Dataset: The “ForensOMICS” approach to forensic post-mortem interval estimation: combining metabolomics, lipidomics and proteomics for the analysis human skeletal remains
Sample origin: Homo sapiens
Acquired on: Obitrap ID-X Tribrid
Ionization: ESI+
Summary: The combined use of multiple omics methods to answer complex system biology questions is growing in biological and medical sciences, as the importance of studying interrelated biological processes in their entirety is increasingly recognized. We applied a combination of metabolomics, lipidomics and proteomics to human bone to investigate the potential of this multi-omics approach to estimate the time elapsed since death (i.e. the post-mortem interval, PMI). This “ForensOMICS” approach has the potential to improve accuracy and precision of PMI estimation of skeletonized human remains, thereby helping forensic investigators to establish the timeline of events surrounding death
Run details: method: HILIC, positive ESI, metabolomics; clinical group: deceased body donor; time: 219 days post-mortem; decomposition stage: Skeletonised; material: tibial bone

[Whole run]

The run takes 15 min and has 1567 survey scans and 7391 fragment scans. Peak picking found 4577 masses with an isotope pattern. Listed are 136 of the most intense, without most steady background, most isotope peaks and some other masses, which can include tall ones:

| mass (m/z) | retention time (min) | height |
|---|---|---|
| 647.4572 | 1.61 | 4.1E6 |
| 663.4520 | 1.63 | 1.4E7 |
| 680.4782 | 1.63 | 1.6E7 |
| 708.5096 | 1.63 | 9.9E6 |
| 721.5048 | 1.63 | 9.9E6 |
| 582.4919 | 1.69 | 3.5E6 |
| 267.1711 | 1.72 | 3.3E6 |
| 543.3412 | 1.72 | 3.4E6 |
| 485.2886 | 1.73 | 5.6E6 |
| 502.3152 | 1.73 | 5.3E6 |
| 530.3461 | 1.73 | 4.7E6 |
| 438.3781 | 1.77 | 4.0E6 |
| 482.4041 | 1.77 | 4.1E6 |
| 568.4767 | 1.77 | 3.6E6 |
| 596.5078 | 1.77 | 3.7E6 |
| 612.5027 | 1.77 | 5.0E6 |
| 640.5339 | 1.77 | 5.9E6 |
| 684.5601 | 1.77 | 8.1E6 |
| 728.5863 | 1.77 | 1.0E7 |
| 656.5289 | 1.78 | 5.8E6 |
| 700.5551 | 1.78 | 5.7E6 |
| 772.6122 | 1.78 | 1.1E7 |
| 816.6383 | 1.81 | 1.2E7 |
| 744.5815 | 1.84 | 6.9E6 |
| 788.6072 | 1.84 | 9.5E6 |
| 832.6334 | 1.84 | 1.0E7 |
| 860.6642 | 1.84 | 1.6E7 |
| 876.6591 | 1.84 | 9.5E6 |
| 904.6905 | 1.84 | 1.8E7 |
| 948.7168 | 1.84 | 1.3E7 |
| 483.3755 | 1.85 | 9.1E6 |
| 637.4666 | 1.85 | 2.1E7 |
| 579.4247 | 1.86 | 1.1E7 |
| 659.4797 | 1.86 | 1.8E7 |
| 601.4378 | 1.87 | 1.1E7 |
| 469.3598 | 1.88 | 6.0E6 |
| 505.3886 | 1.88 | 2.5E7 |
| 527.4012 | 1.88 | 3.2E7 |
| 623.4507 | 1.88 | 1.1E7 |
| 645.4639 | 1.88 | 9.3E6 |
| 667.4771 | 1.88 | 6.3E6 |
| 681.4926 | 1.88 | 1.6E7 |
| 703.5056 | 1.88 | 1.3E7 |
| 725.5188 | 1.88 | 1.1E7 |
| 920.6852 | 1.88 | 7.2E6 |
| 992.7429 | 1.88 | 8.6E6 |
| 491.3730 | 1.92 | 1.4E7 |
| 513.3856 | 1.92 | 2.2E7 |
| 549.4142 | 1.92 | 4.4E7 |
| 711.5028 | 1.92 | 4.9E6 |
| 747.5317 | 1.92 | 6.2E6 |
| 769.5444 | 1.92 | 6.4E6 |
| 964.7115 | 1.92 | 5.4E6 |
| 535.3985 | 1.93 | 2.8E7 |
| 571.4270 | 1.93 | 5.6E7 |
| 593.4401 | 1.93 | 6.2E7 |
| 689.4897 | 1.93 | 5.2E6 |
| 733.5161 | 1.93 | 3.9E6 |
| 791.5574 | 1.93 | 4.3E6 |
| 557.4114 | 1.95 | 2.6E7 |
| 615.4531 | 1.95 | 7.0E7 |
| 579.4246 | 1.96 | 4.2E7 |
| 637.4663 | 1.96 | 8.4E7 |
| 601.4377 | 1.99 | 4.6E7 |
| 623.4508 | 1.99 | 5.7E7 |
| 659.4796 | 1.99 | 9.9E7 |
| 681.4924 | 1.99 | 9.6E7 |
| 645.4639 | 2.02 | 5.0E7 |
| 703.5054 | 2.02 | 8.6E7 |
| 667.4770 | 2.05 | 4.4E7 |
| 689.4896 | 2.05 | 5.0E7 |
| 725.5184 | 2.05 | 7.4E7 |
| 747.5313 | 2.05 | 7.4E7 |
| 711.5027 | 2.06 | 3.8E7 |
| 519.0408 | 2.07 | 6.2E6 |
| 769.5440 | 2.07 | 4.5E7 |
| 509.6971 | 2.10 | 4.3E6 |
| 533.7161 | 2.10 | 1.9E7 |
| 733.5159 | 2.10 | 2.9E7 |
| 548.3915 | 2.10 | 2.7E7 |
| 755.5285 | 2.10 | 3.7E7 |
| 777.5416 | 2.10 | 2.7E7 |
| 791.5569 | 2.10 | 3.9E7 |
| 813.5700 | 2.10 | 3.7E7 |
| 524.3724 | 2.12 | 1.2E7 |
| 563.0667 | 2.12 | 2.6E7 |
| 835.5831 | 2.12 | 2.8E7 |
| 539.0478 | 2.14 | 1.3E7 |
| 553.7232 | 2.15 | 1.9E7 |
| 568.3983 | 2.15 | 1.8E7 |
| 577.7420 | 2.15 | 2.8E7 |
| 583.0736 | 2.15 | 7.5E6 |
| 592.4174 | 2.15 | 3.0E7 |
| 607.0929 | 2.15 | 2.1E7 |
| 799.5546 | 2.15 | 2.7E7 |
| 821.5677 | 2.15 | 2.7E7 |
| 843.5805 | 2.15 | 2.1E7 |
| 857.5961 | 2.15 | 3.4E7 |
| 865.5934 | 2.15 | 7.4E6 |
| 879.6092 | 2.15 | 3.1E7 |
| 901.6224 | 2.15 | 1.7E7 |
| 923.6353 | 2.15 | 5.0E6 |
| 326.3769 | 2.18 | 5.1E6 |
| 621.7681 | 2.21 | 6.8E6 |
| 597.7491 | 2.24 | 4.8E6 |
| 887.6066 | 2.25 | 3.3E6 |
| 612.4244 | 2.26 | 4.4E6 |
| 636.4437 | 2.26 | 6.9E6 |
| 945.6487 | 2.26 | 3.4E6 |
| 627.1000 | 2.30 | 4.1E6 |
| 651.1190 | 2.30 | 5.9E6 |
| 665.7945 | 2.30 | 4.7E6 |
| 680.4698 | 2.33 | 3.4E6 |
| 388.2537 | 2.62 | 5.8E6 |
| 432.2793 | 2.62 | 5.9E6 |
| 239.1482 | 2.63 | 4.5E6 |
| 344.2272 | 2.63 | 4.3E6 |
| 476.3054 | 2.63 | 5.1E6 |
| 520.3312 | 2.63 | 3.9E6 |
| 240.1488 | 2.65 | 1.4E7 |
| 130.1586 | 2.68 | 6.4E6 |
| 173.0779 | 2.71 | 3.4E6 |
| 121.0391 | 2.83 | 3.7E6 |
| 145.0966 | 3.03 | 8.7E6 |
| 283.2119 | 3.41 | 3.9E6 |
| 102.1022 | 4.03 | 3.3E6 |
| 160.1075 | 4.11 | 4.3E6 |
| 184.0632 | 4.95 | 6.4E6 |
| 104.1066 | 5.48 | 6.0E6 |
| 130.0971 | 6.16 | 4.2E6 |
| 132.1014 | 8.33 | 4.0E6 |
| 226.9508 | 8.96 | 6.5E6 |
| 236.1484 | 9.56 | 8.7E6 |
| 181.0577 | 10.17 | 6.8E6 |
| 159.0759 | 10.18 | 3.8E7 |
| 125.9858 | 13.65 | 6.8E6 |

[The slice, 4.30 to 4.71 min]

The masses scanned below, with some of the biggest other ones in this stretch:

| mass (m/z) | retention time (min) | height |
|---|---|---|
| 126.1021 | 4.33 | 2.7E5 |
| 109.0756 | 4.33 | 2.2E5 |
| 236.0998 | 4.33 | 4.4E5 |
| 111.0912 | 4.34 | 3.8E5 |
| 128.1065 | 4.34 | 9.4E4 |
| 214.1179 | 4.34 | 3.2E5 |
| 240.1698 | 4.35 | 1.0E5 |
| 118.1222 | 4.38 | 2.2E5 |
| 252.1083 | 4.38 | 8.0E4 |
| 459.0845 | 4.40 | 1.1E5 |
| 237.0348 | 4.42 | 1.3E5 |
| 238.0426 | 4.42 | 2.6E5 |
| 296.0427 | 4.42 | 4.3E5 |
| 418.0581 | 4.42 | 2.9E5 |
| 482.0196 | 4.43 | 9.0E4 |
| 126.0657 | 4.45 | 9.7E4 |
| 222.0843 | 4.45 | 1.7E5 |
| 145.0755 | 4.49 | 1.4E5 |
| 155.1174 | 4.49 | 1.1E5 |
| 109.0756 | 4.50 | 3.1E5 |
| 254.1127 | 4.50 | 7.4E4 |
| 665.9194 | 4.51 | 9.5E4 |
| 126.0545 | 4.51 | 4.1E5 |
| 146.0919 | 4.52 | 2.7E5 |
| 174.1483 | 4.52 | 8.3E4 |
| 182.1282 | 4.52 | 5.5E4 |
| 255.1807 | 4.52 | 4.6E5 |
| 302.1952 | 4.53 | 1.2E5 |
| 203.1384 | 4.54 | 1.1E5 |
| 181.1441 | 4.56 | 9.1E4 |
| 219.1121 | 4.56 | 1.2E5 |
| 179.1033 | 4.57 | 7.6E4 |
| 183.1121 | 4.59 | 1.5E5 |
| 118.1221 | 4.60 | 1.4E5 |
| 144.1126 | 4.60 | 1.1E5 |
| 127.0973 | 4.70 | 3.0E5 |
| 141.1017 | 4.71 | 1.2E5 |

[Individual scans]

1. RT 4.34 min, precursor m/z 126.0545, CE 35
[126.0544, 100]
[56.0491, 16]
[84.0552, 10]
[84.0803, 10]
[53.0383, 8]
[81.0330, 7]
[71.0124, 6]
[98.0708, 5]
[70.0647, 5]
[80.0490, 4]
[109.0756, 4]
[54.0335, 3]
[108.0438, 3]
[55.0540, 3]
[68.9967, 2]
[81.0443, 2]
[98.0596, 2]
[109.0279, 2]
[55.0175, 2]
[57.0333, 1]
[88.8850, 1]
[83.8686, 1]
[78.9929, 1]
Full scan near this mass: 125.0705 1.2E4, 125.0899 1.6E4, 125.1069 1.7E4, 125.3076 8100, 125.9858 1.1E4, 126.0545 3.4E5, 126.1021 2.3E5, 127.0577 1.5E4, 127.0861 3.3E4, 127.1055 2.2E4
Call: Ion C6H8NO2+, likely [M+H]+ of C6H7NO2; structure open. Estimated probability 0.94.
Possible structures for C6H7NO2 [M+H]+ (probability): 2-methyl-4H-1,4-oxazepin-5-one, CC1=CNC(=O)C=CO1: 6% | Cc1occc(=O)c1N (in silico): 4% | Cc1c(N)occc1=O (in silico): 3% | other: 87%
Annotated peaks: 126.0544 = precursor | 109.0279 = C6H5O2+ (NH3 lost) | 108.0438 = C6H6NO+ (H2O lost) | 98.0596 = C5H8NO+ (CO lost) | 81.0330 = C5H5O+ (CH3NO lost) | 80.0490 = C5H6N+ (CH2O2 lost) | 71.0124 = C3H3O2+ (C3H5N lost) | 70.0647 = C4H8N+ (C2O2 lost) | 68.9967 = C3HO2+ (C3H7N lost) | 57.0333 = C3H5O+ (C3H3NO lost) | 56.0491 = C3H6N+ (C3H2O2 lost) | 55.0540 = C4H7+ (C2HNO2 lost) | 55.0175 = C3H3O+ (C3H5NO lost) | 54.0335 = C3H4N+ (C3H4O2 lost) | 53.0383 = C4H5+ (C2H3NO2 lost)

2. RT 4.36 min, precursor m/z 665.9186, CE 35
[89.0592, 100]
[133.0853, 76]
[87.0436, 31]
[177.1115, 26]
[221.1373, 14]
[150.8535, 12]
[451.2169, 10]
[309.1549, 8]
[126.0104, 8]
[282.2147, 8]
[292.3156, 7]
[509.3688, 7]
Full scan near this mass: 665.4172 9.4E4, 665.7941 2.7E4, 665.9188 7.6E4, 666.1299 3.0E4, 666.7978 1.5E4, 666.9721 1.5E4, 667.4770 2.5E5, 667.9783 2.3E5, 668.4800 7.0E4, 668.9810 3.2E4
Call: No formula scored well. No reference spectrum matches. The spectrum may be mixed.

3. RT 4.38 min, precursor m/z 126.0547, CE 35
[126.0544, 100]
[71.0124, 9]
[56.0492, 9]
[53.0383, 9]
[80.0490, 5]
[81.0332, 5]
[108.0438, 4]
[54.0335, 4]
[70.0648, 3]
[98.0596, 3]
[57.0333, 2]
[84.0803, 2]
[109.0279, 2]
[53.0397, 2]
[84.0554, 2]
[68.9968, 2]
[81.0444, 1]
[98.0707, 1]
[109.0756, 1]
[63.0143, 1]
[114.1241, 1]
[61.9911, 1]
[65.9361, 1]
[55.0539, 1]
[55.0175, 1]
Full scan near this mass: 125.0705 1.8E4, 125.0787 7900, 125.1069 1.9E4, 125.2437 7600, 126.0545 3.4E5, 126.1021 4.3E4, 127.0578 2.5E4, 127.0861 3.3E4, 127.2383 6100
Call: Composition C6H8NO2+; not identified further. Estimated probability 1.00.
Annotated peaks: 126.0544 = precursor | 109.0279 = C6H5O2+ (NH3 lost) | 108.0438 = C6H6NO+ (H2O lost) | 98.0596 = C5H8NO+ (CO lost) | 81.0332 = C5H5O+ (CH3NO lost) | 80.0490 = C5H6N+ (CH2O2 lost) | 71.0124 = C3H3O2+ (C3H5N lost) | 70.0648 = C4H8N+ (C2O2 lost) | 68.9968 = C3HO2+ (C3H7N lost) | 57.0333 = C3H5O+ (C3H3NO lost) | 56.0492 = C3H6N+ (C3H2O2 lost) | 55.0539 = C4H7+ (C2HNO2 lost) | 55.0175 = C3H3O+ (C3H5NO lost) | 54.0335 = C3H4N+ (C3H4O2 lost) | 53.0383 = C4H5+ (C2H3NO2 lost)

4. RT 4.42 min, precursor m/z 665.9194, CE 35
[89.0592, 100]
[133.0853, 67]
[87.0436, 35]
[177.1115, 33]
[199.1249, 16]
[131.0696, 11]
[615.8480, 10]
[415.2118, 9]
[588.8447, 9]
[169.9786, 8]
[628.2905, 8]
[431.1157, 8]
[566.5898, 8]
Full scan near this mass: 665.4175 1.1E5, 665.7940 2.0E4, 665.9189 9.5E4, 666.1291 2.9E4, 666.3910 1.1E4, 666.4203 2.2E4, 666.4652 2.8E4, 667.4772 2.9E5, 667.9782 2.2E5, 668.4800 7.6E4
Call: No formula scored well. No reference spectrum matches. The spectrum may be mixed.

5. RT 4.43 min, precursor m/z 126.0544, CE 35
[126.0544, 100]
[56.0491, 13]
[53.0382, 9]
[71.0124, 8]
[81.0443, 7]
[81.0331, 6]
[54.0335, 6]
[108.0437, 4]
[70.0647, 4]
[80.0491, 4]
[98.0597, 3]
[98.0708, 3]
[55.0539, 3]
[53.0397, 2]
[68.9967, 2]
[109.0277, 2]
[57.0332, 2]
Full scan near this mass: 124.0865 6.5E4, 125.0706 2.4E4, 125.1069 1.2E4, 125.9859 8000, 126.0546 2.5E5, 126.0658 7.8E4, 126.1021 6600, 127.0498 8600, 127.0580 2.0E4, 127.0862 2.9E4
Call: Composition C6H8NO2+; not identified further. Estimated probability 1.00.
Annotated peaks: 126.0544 = precursor | 109.0277 = C6H5O2+ (NH3 lost) | 108.0437 = C6H6NO+ (H2O lost) | 98.0597 = C5H8NO+ (CO lost) | 81.0331 = C5H5O+ (CH3NO lost) | 80.0491 = C5H6N+ (CH2O2 lost) | 71.0124 = C3H3O2+ (C3H5N lost) | 70.0647 = C4H8N+ (C2O2 lost) | 68.9967 = C3HO2+ (C3H7N lost) | 57.0332 = C3H5O+ (C3H3NO lost) | 56.0491 = C3H6N+ (C3H2O2 lost) | 55.0539 = C4H7+ (C2HNO2 lost) | 54.0335 = C3H4N+ (C3H4O2 lost) | 53.0382 = C4H5+ (C2H3NO2 lost)

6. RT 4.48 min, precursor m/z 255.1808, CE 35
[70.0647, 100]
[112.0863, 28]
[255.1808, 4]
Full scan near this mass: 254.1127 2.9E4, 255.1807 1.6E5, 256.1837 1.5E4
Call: Ion formula probably C12H23N4O2+. Estimated probability 0.68.
Annotated peaks: 255.1808 = precursor | 112.0863 = C5H10N3+ (C7H13NO2 lost) | 70.0647 = C4H8N+ (C8H15N3O2 lost)

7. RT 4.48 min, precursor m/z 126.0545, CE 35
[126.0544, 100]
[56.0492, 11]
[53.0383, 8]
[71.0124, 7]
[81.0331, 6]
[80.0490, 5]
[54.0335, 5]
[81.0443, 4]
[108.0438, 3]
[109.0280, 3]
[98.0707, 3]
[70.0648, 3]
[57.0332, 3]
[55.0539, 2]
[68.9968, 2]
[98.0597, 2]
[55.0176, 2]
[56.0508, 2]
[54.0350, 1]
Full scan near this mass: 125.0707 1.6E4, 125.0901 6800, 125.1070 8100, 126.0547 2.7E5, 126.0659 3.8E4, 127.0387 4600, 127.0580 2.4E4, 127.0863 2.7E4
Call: Composition C6H8NO2+; not identified further. Estimated probability 1.00.
Annotated peaks: 126.0544 = precursor | 109.0280 = C6H5O2+ (NH3 lost) | 108.0438 = C6H6NO+ (H2O lost) | 98.0597 = C5H8NO+ (CO lost) | 81.0331 = C5H5O+ (CH3NO lost) | 80.0490 = C5H6N+ (CH2O2 lost) | 71.0124 = C3H3O2+ (C3H5N lost) | 70.0648 = C4H8N+ (C2O2 lost) | 68.9968 = C3HO2+ (C3H7N lost) | 57.0332 = C3H5O+ (C3H3NO lost) | 56.0492 = C3H6N+ (C3H2O2 lost) | 55.0539 = C4H7+ (C2HNO2 lost) | 55.0176 = C3H3O+ (C3H5NO lost) | 54.0335 = C3H4N+ (C3H4O2 lost) | 53.0383 = C4H5+ (C2H3NO2 lost)

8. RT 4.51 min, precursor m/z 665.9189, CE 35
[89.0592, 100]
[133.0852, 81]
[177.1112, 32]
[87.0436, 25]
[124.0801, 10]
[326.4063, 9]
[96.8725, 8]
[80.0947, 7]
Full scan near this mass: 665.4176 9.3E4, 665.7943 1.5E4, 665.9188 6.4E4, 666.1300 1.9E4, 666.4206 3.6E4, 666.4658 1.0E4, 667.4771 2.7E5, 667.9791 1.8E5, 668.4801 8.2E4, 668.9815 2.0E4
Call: No formula scored well. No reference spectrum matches. The spectrum may be mixed.

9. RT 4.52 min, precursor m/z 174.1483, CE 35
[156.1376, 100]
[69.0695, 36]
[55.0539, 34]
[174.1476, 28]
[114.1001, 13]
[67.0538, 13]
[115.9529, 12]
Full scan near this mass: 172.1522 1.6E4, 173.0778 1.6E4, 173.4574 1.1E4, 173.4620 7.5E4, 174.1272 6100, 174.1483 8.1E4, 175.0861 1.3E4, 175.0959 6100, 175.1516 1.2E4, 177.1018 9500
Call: Composition C9H20NO2+; not identified further. Estimated probability 1.00.
Annotated peaks: 174.1476 = precursor | 156.1376 = C9H18NO+ (H2O lost) | 69.0695 = C5H9+ (C4H11NO2 lost) | 67.0538 = C5H7+ | 55.0539 = C4H7+ (C5H13NO2 lost)

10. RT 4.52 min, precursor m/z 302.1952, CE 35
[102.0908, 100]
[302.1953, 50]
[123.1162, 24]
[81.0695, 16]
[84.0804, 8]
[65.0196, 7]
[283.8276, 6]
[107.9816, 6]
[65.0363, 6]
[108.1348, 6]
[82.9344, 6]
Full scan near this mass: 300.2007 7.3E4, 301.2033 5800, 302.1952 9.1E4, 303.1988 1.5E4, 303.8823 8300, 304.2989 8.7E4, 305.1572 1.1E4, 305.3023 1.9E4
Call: Tentatively CC1(C)CC(OC(=O)CCC(=O)O)CC(C)(C)N1CCO (C15H27NO5, [M+H]+). Estimated probability 0.63.
Possible structures for C15H27NO5 [M+H]+ (probability): CC1(C)CC(OC(=O)CCC(=O)O)CC(C)(C)N1CCO: 63% | CC1(C)CC(O)CC(C)(C)N1CCOC(=O)CCC(=O)O: 5% | CCON1C(C)(C)CC(OC(=O)CCC(=O)O)CC1(C)C: 4% | CC(O)N1C(C)(C)CC(OC(=O)CCC(=O)O)CC1(C)C: 3% | other: 25%
Annotated peaks: 302.1953 = precursor | 123.1162 = C9H15+ (C6H13NO5 lost) | 102.0908 = C5H12NO+ | 84.0804 = C5H10N+ | 81.0695 = C6H9+

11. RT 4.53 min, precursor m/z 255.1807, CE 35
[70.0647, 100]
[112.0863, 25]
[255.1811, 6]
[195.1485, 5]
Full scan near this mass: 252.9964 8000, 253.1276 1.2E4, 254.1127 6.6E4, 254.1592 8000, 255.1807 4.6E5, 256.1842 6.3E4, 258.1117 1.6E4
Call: Composition C12H23N4O2+; not identified further. Estimated probability 0.96.
Annotated peaks: 255.1811 = precursor | 195.1485 = C11H19N2O+ (CH4N2O lost) | 112.0863 = C5H10N3+ (C7H13NO2 lost) | 70.0647 = C4H8N+ (C8H15N3O2 lost)

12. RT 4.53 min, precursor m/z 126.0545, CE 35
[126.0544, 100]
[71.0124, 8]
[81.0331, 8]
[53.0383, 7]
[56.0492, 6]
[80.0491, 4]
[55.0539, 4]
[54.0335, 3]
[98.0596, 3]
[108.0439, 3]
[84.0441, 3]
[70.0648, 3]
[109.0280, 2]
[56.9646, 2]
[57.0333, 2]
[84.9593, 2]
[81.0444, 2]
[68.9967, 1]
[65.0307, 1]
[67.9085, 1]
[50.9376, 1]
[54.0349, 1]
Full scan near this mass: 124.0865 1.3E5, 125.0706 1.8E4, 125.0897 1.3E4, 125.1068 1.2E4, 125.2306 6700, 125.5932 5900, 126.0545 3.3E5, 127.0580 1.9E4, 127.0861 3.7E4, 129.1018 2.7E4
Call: Composition C6H8NO2+; not identified further. Estimated probability 1.00.
Annotated peaks: 126.0544 = precursor | 109.0280 = C6H5O2+ (NH3 lost) | 108.0439 = C6H6NO+ (H2O lost) | 98.0596 = C5H8NO+ (CO lost) | 84.0441 = C4H6NO+ (C2H2O lost) | 81.0331 = C5H5O+ (CH3NO lost) | 80.0491 = C5H6N+ (CH2O2 lost) | 71.0124 = C3H3O2+ (C3H5N lost) | 70.0648 = C4H8N+ (C2O2 lost) | 68.9967 = C3HO2+ (C3H7N lost) | 57.0333 = C3H5O+ (C3H3NO lost) | 56.0492 = C3H6N+ (C3H2O2 lost) | 55.0539 = C4H7+ (C2HNO2 lost) | 54.0335 = C3H4N+ (C3H4O2 lost) | 53.0383 = C4H5+ (C2H3NO2 lost)

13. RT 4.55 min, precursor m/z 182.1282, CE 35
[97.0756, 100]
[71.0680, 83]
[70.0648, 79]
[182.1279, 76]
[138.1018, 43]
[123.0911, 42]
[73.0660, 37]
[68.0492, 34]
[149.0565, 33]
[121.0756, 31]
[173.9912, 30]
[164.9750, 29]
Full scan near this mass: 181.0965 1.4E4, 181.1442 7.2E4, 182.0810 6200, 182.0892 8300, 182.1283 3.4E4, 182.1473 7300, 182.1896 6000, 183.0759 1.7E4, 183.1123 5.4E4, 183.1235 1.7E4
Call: Ion formula probably C9H16N3O+. Estimated probability 0.86.
Possible structures for C9H15N3O [M+H]+ (probability): CC(C=NCC(=O)N1CCC1)=CN: 7% | 4-(4,5-dimethylimidazol-1-yl)pyrrolidin-3-ol, Cc1ncn(C2CNCC2O)c1C: 3% | other: 90%
Annotated peaks: 182.1279 = precursor | 138.1018 = C7H12N3+ (C2H4O lost) | 123.0911 = C7H11N2+ (C2H5NO lost) | 121.0756 = C7H9N2+ (C2H7NO lost) | 97.0756 = C5H9N2+ (C4H7NO lost) | 70.0648 = C4H8N+ (C5H8N2O lost) | 68.0492 = C4H6N+ (C5H10N2O lost)

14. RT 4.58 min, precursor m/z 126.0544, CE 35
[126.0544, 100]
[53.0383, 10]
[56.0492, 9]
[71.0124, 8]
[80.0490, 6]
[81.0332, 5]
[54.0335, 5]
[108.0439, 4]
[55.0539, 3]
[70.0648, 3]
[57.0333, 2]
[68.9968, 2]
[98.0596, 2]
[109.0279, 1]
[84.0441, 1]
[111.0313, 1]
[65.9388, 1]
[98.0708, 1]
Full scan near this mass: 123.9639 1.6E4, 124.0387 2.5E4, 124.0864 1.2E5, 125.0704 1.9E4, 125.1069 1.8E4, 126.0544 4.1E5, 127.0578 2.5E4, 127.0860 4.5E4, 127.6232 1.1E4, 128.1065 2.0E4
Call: Composition C6H8NO2+; not identified further. Estimated probability 1.00.
Annotated peaks: 126.0544 = precursor | 111.0313 = C5H5NO2+• | 109.0279 = C6H5O2+ (NH3 lost) | 108.0439 = C6H6NO+ (H2O lost) | 98.0596 = C5H8NO+ (CO lost) | 84.0441 = C4H6NO+ (C2H2O lost) | 81.0332 = C5H5O+ (CH3NO lost) | 80.0490 = C5H6N+ (CH2O2 lost) | 71.0124 = C3H3O2+ (C3H5N lost) | 70.0648 = C4H8N+ (C2O2 lost) | 68.9968 = C3HO2+ (C3H7N lost) | 57.0333 = C3H5O+ (C3H3NO lost) | 56.0492 = C3H6N+ (C3H2O2 lost) | 55.0539 = C4H7+ (C2HNO2 lost) | 54.0335 = C3H4N+ (C3H4O2 lost) | 53.0383 = C4H5+ (C2H3NO2 lost)

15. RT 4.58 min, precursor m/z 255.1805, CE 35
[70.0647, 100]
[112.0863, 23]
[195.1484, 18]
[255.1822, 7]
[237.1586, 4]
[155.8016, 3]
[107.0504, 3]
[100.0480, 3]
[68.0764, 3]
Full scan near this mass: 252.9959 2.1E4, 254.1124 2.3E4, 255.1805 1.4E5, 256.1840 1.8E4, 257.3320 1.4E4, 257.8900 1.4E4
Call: Composition C12H23N4O2+; not identified further. Estimated probability 0.96.
Annotated peaks: 255.1822 = precursor | 195.1484 = C11H19N2O+ (CH4N2O lost) | 112.0863 = C5H10N3+ (C7H13NO2 lost) | 70.0647 = C4H8N+ (C8H15N3O2 lost)

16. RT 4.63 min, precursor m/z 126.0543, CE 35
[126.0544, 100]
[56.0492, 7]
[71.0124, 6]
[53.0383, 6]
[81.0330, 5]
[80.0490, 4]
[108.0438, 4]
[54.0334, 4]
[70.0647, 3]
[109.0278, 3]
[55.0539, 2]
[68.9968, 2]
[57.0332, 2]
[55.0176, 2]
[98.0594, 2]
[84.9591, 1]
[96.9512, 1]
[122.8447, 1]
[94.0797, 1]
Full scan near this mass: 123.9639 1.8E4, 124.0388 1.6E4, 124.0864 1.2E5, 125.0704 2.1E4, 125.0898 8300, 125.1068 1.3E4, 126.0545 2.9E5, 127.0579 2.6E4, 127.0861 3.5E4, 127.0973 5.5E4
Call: Ion C6H8NO2+, likely [M+H]+ of C6H7NO2; structure open. Estimated probability 0.99.
Possible structures for C6H7NO2 [M+H]+ (probability): 2-methyl-4H-1,4-oxazepin-5-one, CC1=CNC(=O)C=CO1: 6% | Cc1occc(=O)c1N (in silico): 4% | Cc1c(N)occc1=O (in silico): 3% | other: 87%
Annotated peaks: 126.0544 = precursor | 109.0278 = C6H5O2+ (NH3 lost) | 108.0438 = C6H6NO+ (H2O lost) | 98.0594 = C5H8NO+ (CO lost) | 81.0330 = C5H5O+ (CH3NO lost) | 80.0490 = C5H6N+ (CH2O2 lost) | 71.0124 = C3H3O2+ (C3H5N lost) | 70.0647 = C4H8N+ (C2O2 lost) | 68.9968 = C3HO2+ (C3H7N lost) | 57.0332 = C3H5O+ (C3H3NO lost) | 56.0492 = C3H6N+ (C3H2O2 lost) | 55.0539 = C4H7+ (C2HNO2 lost) | 55.0176 = C3H3O+ (C3H5NO lost) | 54.0334 = C3H4N+ (C3H4O2 lost) | 53.0383 = C4H5+ (C2H3NO2 lost)

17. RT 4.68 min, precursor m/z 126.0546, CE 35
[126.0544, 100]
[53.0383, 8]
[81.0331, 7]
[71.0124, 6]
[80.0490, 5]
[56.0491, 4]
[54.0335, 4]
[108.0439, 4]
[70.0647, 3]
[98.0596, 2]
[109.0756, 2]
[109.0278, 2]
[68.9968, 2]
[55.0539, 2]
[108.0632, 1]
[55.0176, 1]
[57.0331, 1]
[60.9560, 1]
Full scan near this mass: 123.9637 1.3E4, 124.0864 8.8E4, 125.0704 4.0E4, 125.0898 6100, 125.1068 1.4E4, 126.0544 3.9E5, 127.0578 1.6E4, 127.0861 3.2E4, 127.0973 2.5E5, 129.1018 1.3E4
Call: Ion C6H8NO2+, likely [M+H]+ of C6H7NO2; structure open. Estimated probability 0.99.
Possible structures for C6H7NO2 [M+H]+ (probability): 2-methyl-4H-1,4-oxazepin-5-one, CC1=CNC(=O)C=CO1: 6% | Cc1occc(=O)c1N (in silico): 4% | Cc1c(N)occc1=O (in silico): 3% | other: 87%
Annotated peaks: 126.0544 = precursor | 109.0278 = C6H5O2+ (NH3 lost) | 108.0439 = C6H6NO+ (H2O lost) | 98.0596 = C5H8NO+ (CO lost) | 81.0331 = C5H5O+ (CH3NO lost) | 80.0490 = C5H6N+ (CH2O2 lost) | 71.0124 = C3H3O2+ (C3H5N lost) | 70.0647 = C4H8N+ (C2O2 lost) | 68.9968 = C3HO2+ (C3H7N lost) | 57.0331 = C3H5O+ (C3H3NO lost) | 56.0491 = C3H6N+ (C3H2O2 lost) | 55.0539 = C4H7+ (C2HNO2 lost) | 55.0176 = C3H3O+ (C3H5NO lost) | 54.0335 = C3H4N+ (C3H4O2 lost) | 53.0383 = C4H5+ (C2H3NO2 lost)

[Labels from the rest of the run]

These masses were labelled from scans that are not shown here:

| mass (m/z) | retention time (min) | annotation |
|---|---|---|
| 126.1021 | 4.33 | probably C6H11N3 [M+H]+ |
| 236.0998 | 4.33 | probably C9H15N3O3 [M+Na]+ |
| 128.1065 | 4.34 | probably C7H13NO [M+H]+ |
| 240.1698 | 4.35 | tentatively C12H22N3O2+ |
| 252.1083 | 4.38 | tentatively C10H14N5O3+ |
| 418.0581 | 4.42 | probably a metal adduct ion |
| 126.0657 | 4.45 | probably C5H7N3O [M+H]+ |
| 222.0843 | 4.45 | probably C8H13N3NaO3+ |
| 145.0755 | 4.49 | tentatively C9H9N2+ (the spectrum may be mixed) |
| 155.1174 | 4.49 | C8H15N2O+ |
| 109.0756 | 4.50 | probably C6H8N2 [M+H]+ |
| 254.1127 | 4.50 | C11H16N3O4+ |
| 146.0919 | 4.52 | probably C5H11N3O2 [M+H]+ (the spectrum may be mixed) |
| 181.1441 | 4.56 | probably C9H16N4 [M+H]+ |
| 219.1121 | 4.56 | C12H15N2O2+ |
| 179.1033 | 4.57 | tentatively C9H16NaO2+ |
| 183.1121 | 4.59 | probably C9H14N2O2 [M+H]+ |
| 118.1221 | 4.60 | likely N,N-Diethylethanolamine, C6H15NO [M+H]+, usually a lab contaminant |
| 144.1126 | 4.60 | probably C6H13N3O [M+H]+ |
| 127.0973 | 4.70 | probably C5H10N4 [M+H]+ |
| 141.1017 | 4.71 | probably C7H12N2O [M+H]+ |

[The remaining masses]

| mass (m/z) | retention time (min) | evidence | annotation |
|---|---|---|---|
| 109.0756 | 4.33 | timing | probably [M+H-NH3]+ of the molecule that gives 126.1021 (C6H11N3) |
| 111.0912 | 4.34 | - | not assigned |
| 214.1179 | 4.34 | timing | probably [M+H]+ of the molecule that gives 236.0998 (C9H15N3O3) |
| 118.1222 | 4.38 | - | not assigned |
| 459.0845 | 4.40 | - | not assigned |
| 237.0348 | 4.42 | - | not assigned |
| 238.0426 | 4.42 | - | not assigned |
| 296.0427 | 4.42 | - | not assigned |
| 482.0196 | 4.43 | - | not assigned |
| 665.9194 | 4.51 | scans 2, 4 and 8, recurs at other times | not assigned (perhaps background, or a peak's tail) |
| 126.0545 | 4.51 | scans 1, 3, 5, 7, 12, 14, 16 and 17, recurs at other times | probably C6H7NO2 [M+H]+ (perhaps background, or a peak's tail) |
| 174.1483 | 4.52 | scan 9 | C9H20NO2+ |
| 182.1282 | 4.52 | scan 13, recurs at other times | tentatively C9H16N3O+ (perhaps background, or a peak's tail) |
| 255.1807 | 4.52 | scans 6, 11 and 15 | tentatively C12H23N4O2+ |
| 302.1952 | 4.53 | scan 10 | tentatively CC1(C)CC(OC(=O)CCC(=O)O)CC(C)(C)N1CCO, C15H27NO5 [M+H]+, usually a lab contaminant |
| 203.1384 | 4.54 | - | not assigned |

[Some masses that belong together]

- At 4.33 min, 2 masses probably come from one molecule, C6H11N3: 126.1021 [M+H]+ and 109.0756 [M+H-NH3]+.
- At 4.33 min, 2 masses probably come from one molecule, C9H15N3O3: 236.0998 [M+Na]+ and 214.1179 [M+H]+.